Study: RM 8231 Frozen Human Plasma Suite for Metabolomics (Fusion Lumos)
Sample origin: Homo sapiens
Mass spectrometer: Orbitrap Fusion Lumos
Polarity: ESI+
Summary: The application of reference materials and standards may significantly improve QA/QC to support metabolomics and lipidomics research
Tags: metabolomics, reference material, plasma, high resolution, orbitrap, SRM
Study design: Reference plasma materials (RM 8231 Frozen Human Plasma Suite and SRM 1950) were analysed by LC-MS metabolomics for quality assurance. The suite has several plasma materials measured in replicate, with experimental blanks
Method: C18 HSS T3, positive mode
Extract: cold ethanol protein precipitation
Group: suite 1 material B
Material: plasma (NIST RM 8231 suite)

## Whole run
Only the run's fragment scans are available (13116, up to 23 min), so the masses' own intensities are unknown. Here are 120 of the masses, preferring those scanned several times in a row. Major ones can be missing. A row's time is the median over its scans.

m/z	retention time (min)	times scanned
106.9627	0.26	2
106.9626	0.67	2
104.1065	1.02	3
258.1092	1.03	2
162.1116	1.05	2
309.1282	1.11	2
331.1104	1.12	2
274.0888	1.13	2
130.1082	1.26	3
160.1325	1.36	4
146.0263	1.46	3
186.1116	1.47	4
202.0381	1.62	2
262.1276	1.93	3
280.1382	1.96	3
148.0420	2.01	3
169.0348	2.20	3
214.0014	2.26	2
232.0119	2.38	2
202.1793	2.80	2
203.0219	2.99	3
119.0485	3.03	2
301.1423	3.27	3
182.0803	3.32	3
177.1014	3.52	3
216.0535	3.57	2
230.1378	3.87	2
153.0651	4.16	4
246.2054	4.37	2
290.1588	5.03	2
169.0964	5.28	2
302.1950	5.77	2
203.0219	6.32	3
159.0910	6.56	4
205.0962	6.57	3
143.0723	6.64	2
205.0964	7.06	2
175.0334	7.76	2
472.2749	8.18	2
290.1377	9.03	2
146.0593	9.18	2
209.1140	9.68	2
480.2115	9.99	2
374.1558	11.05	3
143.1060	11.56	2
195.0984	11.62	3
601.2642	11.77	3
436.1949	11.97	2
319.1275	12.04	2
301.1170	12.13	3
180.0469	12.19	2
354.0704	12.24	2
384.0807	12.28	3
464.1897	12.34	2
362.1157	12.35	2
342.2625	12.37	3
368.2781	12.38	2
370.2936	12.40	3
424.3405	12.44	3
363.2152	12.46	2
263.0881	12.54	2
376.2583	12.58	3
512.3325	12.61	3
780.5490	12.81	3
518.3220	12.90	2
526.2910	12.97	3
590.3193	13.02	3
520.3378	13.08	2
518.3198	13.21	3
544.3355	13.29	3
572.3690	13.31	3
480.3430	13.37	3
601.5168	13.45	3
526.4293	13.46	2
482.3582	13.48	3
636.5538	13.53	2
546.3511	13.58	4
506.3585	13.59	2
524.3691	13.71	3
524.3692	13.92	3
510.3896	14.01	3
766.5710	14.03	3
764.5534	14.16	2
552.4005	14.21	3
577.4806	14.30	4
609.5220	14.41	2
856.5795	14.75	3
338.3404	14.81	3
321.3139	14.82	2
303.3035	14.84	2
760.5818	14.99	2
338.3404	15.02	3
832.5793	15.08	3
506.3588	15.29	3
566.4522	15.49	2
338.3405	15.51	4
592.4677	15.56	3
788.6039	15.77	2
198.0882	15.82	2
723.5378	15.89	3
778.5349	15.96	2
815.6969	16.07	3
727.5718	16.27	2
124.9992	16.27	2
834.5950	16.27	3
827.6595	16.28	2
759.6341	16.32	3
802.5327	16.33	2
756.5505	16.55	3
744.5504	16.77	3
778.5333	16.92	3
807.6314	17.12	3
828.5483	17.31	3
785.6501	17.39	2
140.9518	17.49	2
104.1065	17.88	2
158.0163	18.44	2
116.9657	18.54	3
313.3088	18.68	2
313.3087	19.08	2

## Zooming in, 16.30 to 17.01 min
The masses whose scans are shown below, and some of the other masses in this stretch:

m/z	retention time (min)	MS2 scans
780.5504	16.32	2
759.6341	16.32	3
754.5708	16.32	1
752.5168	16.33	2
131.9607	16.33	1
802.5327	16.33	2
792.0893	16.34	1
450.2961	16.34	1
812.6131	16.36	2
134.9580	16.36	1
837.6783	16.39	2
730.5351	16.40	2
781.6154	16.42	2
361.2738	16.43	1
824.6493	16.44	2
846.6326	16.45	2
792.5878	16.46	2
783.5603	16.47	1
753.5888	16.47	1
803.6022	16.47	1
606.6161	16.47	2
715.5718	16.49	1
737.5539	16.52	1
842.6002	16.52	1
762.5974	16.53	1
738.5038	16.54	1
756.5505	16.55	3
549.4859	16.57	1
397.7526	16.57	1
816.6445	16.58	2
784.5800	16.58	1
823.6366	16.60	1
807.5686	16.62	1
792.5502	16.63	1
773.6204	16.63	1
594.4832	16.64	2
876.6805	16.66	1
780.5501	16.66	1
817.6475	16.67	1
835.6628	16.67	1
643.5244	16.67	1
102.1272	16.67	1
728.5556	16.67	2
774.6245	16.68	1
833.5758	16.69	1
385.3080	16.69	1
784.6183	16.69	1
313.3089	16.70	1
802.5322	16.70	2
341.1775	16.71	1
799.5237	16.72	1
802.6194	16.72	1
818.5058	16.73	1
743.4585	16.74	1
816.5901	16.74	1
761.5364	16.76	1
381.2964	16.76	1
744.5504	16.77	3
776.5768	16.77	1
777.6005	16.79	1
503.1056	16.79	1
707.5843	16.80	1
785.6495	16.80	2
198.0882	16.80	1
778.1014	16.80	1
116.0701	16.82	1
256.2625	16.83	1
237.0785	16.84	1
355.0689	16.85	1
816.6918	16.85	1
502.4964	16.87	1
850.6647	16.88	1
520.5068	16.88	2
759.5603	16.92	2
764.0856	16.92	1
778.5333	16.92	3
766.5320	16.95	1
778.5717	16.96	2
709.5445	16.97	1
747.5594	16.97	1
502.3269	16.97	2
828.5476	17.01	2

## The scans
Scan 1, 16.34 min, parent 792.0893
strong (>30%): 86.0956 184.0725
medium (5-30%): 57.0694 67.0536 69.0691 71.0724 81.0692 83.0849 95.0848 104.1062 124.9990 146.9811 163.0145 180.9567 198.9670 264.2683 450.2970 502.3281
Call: Small ions: 104.1062 C5H14NO+, 95.0848 C7H11+, 86.0956 C5H12N+, 83.0849 C6H11+, 81.0692 C6H9+, 69.0691 C5H9+, 67.0536 C5H7+, 57.0694 C4H9+. Commonly read as 104.1062 (choline), though other structures fit.

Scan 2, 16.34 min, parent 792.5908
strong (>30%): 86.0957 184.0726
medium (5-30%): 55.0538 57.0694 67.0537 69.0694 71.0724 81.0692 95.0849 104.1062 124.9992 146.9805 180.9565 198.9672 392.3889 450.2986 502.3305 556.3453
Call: Small ions: 104.1062 C5H14NO+, 95.0849 C7H11+, 86.0957 C5H12N+, 81.0692 C6H9+, 69.0694 C5H9+, 67.0537 C5H7+, 57.0694 C4H9+, 55.0538 C4H7+. Commonly read as 104.1062 (choline), though other structures fit.

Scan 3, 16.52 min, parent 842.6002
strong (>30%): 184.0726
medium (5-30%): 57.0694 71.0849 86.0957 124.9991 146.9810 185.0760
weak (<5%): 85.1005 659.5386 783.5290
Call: Ion formula probably C48H86NNaO7P+.
Assigned peaks:
  146.9810: C2H5NaO4P+
  86.0957: C5H12N+
  71.0849: C5H11+
  57.0694: C4H9+

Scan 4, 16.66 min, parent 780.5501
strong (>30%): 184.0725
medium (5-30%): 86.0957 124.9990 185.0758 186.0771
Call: Level 3: PC 36:5 | C44H78NO8P | [M+H]+.
Assigned peaks:
  184.0725: C5H15NO4P+
  124.9990: C2H6O4P+
  86.0957: C5H12N+

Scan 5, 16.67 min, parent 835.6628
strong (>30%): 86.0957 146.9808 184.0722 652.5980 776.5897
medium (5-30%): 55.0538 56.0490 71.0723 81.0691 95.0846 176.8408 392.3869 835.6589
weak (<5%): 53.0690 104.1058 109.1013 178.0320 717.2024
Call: Ion C47H93N2NaO6P+, likely [M+Na]+ of C47H93N2O6P; structure open. Class: Sphingolipids.
Assigned peaks:
  835.6589: C47H93N2NaO6P+ (precursor)
  776.5897: C44H84NNaO6P+ (C3H9N lost)
  652.5980: C44H78NO2+
  392.3869: C26H50NO+
  146.9808: C2H5NaO4P+
  109.1013: C8H13+
  104.1058: C5H14NO+
  95.0846: C7H11+
  86.0957: C5H12N+
  81.0691: C6H9+
  56.0490: C3H6N+
  55.0538: C4H7+

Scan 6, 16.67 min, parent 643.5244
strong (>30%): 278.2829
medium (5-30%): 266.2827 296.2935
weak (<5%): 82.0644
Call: Ion formula probably C39H72NaO5+. This scan alone may not settle the call. Some main peaks are unassigned, so the spectrum may be mixed.

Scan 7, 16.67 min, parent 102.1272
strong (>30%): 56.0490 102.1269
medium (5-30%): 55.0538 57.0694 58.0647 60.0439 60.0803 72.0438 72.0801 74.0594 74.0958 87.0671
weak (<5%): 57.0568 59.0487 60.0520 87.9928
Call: Ion C6H16N+, likely [M+H]+ of C6H15N; structure open.

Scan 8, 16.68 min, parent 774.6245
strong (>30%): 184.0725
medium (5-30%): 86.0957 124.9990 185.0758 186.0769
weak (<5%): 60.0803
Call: A weak lead: PC O-36:2, C44H86NO7P, [M+H]+. The selected precursor is its M+2 isotope peak.

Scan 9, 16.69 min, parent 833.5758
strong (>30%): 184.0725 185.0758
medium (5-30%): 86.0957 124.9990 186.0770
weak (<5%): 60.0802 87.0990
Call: Ion formula probably C47H82N2O8P+. This ion alone may not settle the call.
Assigned peaks:
  184.0725: C5H15NO4P+
  124.9990: C2H6O4P+
  86.0957: C5H12N+
  60.0802: C3H10N+

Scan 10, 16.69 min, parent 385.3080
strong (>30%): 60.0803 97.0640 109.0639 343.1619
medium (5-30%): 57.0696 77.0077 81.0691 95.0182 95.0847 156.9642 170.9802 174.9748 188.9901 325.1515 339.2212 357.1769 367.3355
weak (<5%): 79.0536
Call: Small ions: 109.0639 C7H9O+, 97.0640 C6H9O+, 95.0847 C7H11+, 81.0691 C6H9+, 60.0803 C3H10N+, 57.0696 C4H9+.

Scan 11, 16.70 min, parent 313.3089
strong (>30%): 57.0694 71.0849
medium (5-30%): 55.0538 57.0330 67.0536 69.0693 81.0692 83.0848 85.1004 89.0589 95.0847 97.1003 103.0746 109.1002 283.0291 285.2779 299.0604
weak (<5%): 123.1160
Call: Ion C20H41O2+, likely [M+H]+ of C20H40O2; structure open.
Assigned peaks:
  123.1160: C9H15+
  109.1002: C8H13+
  103.0746: C5H11O2+
  97.1003: C7H13+
  95.0847: C7H11+
  85.1004: C6H13+
  83.0848: C6H11+
  81.0692: C6H9+
  71.0849: C5H11+
  69.0693: C5H9+
  67.0536: C5H7+
  57.0694: C4H9+
  57.0330: C3H5O+
  55.0538: C4H7+

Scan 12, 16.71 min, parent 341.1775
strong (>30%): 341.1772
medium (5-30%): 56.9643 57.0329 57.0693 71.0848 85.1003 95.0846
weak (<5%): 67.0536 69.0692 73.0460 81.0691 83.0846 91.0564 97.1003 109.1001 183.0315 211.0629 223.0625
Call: Small ions: 109.1001 C8H13+, 97.1003 C7H13+, 95.0846 C7H11+, 85.1003 C6H13+, 83.0846 C6H11+, 81.0691 C6H9+, 71.0848 C5H11+, 69.0692 C5H9+, 67.0536 C5H7+, 57.0693 C4H9+, 57.0329 C3H5O+.

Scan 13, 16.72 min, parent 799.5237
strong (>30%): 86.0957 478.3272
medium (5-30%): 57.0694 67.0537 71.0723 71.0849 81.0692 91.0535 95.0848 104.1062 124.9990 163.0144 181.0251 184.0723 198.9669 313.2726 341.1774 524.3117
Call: Small ions: 104.1062 C5H14NO+, 95.0848 C7H11+, 91.0535 C7H7+, 86.0957 C5H12N+, 81.0692 C6H9+, 71.0849 C5H11+, 67.0537 C5H7+, 57.0694 C4H9+.

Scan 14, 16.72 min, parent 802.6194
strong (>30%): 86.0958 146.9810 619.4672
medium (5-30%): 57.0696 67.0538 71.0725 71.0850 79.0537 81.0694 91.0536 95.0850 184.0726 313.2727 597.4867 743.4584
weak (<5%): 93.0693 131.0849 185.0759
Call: Ion formula probably C45H87NO8P+. The selected precursor is its M+2 isotope peak.

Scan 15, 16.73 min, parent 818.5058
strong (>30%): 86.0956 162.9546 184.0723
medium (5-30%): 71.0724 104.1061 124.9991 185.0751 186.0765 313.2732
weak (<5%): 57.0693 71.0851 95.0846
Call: Comes out with scan 4, and together they fit one molecule, C44H78NO8P, as [M+H]+ there and [M+K]+ here. Going by this scan only: Small ions: 104.1061 C5H14NO+, 86.0956 C5H12N+.

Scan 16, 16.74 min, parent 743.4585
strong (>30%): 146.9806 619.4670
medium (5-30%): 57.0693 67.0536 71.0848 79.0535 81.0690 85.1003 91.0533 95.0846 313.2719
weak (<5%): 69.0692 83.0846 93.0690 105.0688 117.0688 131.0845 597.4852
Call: Ion formula probably C41H69NaO8P+. This ion alone may not settle the call.
Assigned peaks:
  619.4670: C39H64NaO4+
  313.2719: C19H37O3+
  146.9806: C2H5NaO4P+
  131.0845: C10H11+
  105.0688: C8H9+
  95.0846: C7H11+
  93.0690: C7H9+
  91.0533: C7H7+
  85.1003: C6H13+
  81.0690: C6H9+
  79.0535: C6H7+
  71.0848: C5H11+
  67.0536: C5H7+
  57.0693: C4H9+

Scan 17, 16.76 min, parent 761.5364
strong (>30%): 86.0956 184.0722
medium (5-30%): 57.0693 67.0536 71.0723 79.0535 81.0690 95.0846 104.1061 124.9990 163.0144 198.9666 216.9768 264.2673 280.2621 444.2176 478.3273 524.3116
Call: Small ions: 104.1061 C5H14NO+, 95.0846 C7H11+, 86.0956 C5H12N+, 81.0690 C6H9+, 79.0535 C6H7+, 67.0536 C5H7+, 57.0693 C4H9+. Commonly read as 104.1061 (choline), though other structures fit.

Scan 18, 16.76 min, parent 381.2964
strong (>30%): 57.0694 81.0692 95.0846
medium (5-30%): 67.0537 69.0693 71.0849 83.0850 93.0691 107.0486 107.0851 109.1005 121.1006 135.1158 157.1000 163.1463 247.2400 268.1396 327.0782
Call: Ion formula probably C21H42NaO4+. This ion alone may not settle the call.
Assigned peaks:
  247.2400: C18H31+
  163.1463: C12H19+
  135.1158: C10H15+
  121.1006: C9H13+
  109.1005: C8H13+
  107.0851: C8H11+
  107.0486: C7H7O+
  95.0846: C7H11+
  93.0691: C7H9+
  83.0850: C6H11+
  81.0692: C6H9+
  71.0849: C5H11+
  69.0693: C5H9+
  67.0537: C5H7+
  57.0694: C4H9+

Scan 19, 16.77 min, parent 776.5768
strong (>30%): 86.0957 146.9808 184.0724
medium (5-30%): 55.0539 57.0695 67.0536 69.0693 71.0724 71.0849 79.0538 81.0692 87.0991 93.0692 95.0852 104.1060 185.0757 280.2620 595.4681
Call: Ion C42H83NO9P+, likely [M+H]+ of C42H82NO9P; structure open. Class: Glycerophospholipids. This scan alone may not settle the call.
Assigned peaks:
  595.4681: C39H63O4+
  280.2620: C18H34NO+
  184.0724: C5H15NO4P+
  104.1060: C5H14NO+
  95.0852: C7H11+
  93.0692: C7H9+
  86.0957: C5H12N+
  81.0692: C6H9+
  79.0538: C6H7+
  71.0849: C5H11+
  69.0693: C5H9+
  67.0536: C5H7+
  57.0695: C4H9+
  55.0539: C4H7+

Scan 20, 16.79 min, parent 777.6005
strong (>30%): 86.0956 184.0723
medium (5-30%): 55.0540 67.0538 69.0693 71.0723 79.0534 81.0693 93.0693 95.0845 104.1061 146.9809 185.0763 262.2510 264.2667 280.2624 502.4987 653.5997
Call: Small ions: 104.1061 C5H14NO+, 95.0845 C7H11+, 93.0693 C7H9+, 86.0956 C5H12N+, 81.0693 C6H9+, 79.0534 C6H7+, 69.0693 C5H9+, 67.0538 C5H7+, 55.0540 C4H7+. Commonly read as 104.1061 (choline), though other structures fit.

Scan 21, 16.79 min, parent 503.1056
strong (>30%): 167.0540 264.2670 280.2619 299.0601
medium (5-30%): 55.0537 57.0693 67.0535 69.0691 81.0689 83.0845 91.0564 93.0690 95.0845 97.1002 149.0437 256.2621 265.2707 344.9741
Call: Reads as siloxane background ion. This scan alone may not settle the call.

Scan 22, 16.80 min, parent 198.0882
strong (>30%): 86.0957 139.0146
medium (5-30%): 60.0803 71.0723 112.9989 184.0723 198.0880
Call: Composition C6H17NO4P+; not identified further.
Assigned peaks:
  198.0880: C6H17NO4P+ (precursor)
  184.0723: C5H15NO4P+ (CH2 lost)
  139.0146: C3H8O4P+ (C3H9N lost)
  112.9989: CH6O4P+ (C5H11N lost)
  86.0957: C5H12N+
  60.0803: C3H10N+

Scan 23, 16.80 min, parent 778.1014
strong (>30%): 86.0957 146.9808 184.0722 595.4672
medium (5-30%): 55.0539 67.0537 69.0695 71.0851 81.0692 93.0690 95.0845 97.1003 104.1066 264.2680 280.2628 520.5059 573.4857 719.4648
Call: Small ions: 104.1066 C5H14NO+, 97.1003 C7H13+, 95.0845 C7H11+, 93.0690 C7H9+, 86.0957 C5H12N+, 81.0692 C6H9+, 71.0851 C5H11+, 69.0695 C5H9+, 67.0537 C5H7+, 55.0539 C4H7+.

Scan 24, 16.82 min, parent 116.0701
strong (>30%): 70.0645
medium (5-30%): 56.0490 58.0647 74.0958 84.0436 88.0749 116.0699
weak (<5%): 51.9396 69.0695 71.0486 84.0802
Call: Tentatively Proline, O=C(O)C1CCCN1 (C5H9NO2, [M+H]+). Class: Carboxylic acids and derivatives.
Assigned peaks:
  116.0699: C5H10NO2+ (precursor)
  88.0749: C4H10NO+ (CO lost)
  84.0436: C4H6NO+ (CH4O lost)
  70.0645: C4H8N+ (CH2O2 lost)
  58.0647: C3H8N+ (C2H2O2 lost)
  56.0490: C3H6N+ (C2H4O2 lost)
Candidates for C5H9NO2 [M+H]+, with the chance of each:
  Proline, O=C(O)C1CCCN1, p=0.69
  not listed, p=0.31

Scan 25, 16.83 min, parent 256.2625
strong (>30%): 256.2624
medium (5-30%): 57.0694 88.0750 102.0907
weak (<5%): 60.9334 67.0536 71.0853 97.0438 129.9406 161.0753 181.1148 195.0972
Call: Tentatively 4-Dodecylmorpholine, CCCCCCCCCCCCN1CCOCC1 or a related isomer (C16H33NO, [M+H]+).
Assigned peaks:
  256.2624: C16H34NO+ (precursor)
  102.0907: C5H12NO+
  88.0750: C4H10NO+
  71.0853: C5H11+
  67.0536: C5H7+
  57.0694: C4H9+
Candidates for C16H33NO [M+H]+, with the chance of each:
  4-Dodecylmorpholine, CCCCCCCCCCCCN1CCOCC1, p=0.29
  4-(3-butyloctyl)morpholine, CCCCCC(CCCC)CCN1CCOCC1, p=0.03
  Palmitamide, CCCCCCCCCCCCCCCC(N)=O, p=0.03
  not listed, p=0.65

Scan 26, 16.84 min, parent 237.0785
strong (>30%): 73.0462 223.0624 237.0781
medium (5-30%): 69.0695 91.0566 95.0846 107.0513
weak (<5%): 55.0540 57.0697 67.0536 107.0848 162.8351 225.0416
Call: Reads as siloxane background ion.

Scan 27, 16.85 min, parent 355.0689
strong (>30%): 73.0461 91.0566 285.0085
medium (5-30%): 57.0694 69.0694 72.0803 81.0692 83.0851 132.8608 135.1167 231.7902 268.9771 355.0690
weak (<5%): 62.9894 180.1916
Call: Reads as siloxane background ion.

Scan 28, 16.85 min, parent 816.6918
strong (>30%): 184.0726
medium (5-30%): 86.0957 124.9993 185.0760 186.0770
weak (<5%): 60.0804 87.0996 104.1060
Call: Ion formula probably C46H95N3O6P+. This ion alone may not settle the call.
Assigned peaks:
  184.0726: C5H15NO4P+
  124.9993: C2H6O4P+
  86.0957: C5H12N+

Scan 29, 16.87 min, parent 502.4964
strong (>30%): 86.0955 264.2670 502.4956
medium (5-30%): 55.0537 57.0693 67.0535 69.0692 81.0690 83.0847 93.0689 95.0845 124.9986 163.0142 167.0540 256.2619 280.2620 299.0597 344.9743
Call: Ion C34H64NO+, likely [M+H-2H2O]+ of C34H67NO3; structure open.
Assigned peaks:
  502.4956: C34H64NO+ (precursor)
  280.2620: C18H34NO+
  264.2670: C18H34N+
  256.2619: C16H34NO+
  95.0845: C7H11+
  93.0689: C7H9+
  86.0955: C5H12N+
  83.0847: C6H11+
  81.0690: C6H9+
  69.0692: C5H9+
  67.0535: C5H7+
  57.0693: C4H9+
  55.0537: C4H7+

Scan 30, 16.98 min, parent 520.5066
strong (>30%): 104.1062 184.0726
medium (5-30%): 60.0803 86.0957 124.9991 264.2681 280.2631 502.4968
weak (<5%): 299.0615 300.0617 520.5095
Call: Small ions: 104.1062 C5H14NO+, 86.0957 C5H12N+, 60.0803 C3H10N+. Commonly read as 104.1062 (choline), though other structures fit.

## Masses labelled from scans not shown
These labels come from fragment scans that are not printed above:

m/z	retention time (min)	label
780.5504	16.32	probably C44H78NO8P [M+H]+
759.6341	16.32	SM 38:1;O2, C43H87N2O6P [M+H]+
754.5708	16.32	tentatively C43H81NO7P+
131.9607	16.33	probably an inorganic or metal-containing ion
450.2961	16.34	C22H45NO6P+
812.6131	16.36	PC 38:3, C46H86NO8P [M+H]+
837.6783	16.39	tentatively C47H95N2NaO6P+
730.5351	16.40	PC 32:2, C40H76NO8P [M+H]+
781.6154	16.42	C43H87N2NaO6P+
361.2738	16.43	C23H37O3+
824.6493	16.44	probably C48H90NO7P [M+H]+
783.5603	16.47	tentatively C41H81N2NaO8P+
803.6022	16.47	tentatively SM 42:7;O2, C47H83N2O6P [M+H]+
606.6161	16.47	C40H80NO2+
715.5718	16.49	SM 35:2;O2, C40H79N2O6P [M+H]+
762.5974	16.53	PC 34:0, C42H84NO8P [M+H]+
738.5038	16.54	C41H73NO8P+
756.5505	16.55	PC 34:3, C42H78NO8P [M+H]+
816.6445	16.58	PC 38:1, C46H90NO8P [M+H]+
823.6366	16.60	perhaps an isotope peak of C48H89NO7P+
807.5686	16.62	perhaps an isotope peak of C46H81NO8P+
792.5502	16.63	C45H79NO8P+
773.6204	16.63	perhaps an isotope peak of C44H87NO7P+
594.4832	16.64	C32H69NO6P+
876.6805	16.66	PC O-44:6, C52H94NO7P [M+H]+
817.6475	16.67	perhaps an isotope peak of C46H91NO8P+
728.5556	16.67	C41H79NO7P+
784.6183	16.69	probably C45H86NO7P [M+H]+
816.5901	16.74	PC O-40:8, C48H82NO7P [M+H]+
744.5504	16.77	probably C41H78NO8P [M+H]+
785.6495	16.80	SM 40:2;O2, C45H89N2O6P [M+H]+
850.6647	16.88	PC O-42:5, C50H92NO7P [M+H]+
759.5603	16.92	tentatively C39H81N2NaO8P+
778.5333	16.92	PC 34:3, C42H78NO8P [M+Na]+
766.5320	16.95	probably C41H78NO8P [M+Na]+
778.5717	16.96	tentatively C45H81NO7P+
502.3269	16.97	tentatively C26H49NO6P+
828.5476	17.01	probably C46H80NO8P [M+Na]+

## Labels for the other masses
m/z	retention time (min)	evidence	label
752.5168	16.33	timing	probably [M+Na]+ of the molecule that gives 730.5351 (PC 32:2)
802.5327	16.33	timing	probably [M+Na]+ of the molecule that gives 780.5504 (C44H78NO8P)
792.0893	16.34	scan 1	unassigned
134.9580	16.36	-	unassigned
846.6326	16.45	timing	probably [M+Na]+ of the molecule that gives 824.6493 (C48H90NO7P)
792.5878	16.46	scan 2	unassigned
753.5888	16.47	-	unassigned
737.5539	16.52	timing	probably [M+Na]+ of the molecule that gives 715.5718 (SM 35:2;O2)
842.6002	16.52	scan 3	tentatively C48H86NNaO7P+
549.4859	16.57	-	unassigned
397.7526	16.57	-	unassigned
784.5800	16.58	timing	probably [M+Na]+ of the molecule that gives 762.5974 (PC 34:0)
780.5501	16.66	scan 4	PC 36:5, C44H78NO8P [M+H]+
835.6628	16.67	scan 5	probably C47H93N2O6P [M+Na]+
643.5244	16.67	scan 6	tentatively C39H72NaO5+ (the spectrum may be mixed)
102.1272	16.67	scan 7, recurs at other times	probably C6H15N [M+H]+ (perhaps background, or a peak's tail)
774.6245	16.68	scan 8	perhaps an isotope peak of C44H87NO7P+
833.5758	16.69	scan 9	tentatively C47H82N2O8P+
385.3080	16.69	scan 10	unassigned
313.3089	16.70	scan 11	probably C20H40O2 [M+H]+
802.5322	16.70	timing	probably [M+Na]+ of the molecule that gives 780.5501 (PC 36:5)
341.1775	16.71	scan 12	unassigned
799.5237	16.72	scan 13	unassigned
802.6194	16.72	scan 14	perhaps an isotope peak of C45H87NO8P+
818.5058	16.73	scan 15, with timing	probably [M+K]+ of the molecule that gives 780.5501 (PC 36:5)
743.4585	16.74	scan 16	tentatively C41H69NaO8P+
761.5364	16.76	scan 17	unassigned
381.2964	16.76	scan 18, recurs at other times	tentatively C21H42NaO4+ (perhaps background, or a peak's tail)
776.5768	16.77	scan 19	probably C42H82NO9P [M+H]+
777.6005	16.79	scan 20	unassigned
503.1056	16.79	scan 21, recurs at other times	probably a siloxane background ion (perhaps background, or a peak's tail)
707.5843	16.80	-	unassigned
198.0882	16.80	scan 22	C6H17NO4P+
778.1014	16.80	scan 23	unassigned
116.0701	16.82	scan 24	tentatively Proline, C5H9NO2 [M+H]+
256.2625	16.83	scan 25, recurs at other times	tentatively 4-Dodecylmorpholine or an isomer, C16H33NO [M+H]+, usually a lab contaminant (perhaps background, or a peak's tail)
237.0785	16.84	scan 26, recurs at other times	probably a siloxane background ion (perhaps background, or a peak's tail)
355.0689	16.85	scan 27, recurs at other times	probably a siloxane background ion (perhaps background, or a peak's tail)
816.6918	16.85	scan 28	tentatively C46H95N3O6P+
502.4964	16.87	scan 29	probably C34H67NO3 [M+H-2H2O]+
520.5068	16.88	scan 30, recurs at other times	unassigned (perhaps background, or a peak's tail)
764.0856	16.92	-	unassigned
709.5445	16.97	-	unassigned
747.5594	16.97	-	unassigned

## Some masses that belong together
- At 16.32 min, 2 masses probably come from one molecule, C44H78NO8P: 780.5504 [M+H]+ and 802.5327 [M+Na]+.
- At 16.40 min, 2 masses probably come from one molecule, PC 32:2 (C40H76NO8P): 730.5351 [M+H]+ and 752.5168 [M+Na]+.
- At 16.44 min, 2 masses probably come from one molecule, C48H90NO7P: 824.6493 [M+H]+ and 846.6326 [M+Na]+.
- At 16.49 min, 2 masses probably come from one molecule, SM 35:2;O2 (C40H79N2O6P): 715.5718 [M+H]+ and 737.5539 [M+Na]+.
- At 16.53 min, 2 masses probably come from one molecule, PC 34:0 (C42H84NO8P): 762.5974 [M+H]+ and 784.5800 [M+Na]+.
- At 16.66 min, 3 masses probably come from one molecule, PC 36:5 (C44H78NO8P): 780.5501 [M+H]+, 802.5322 [M+Na]+ and 818.5058 [M+K]+.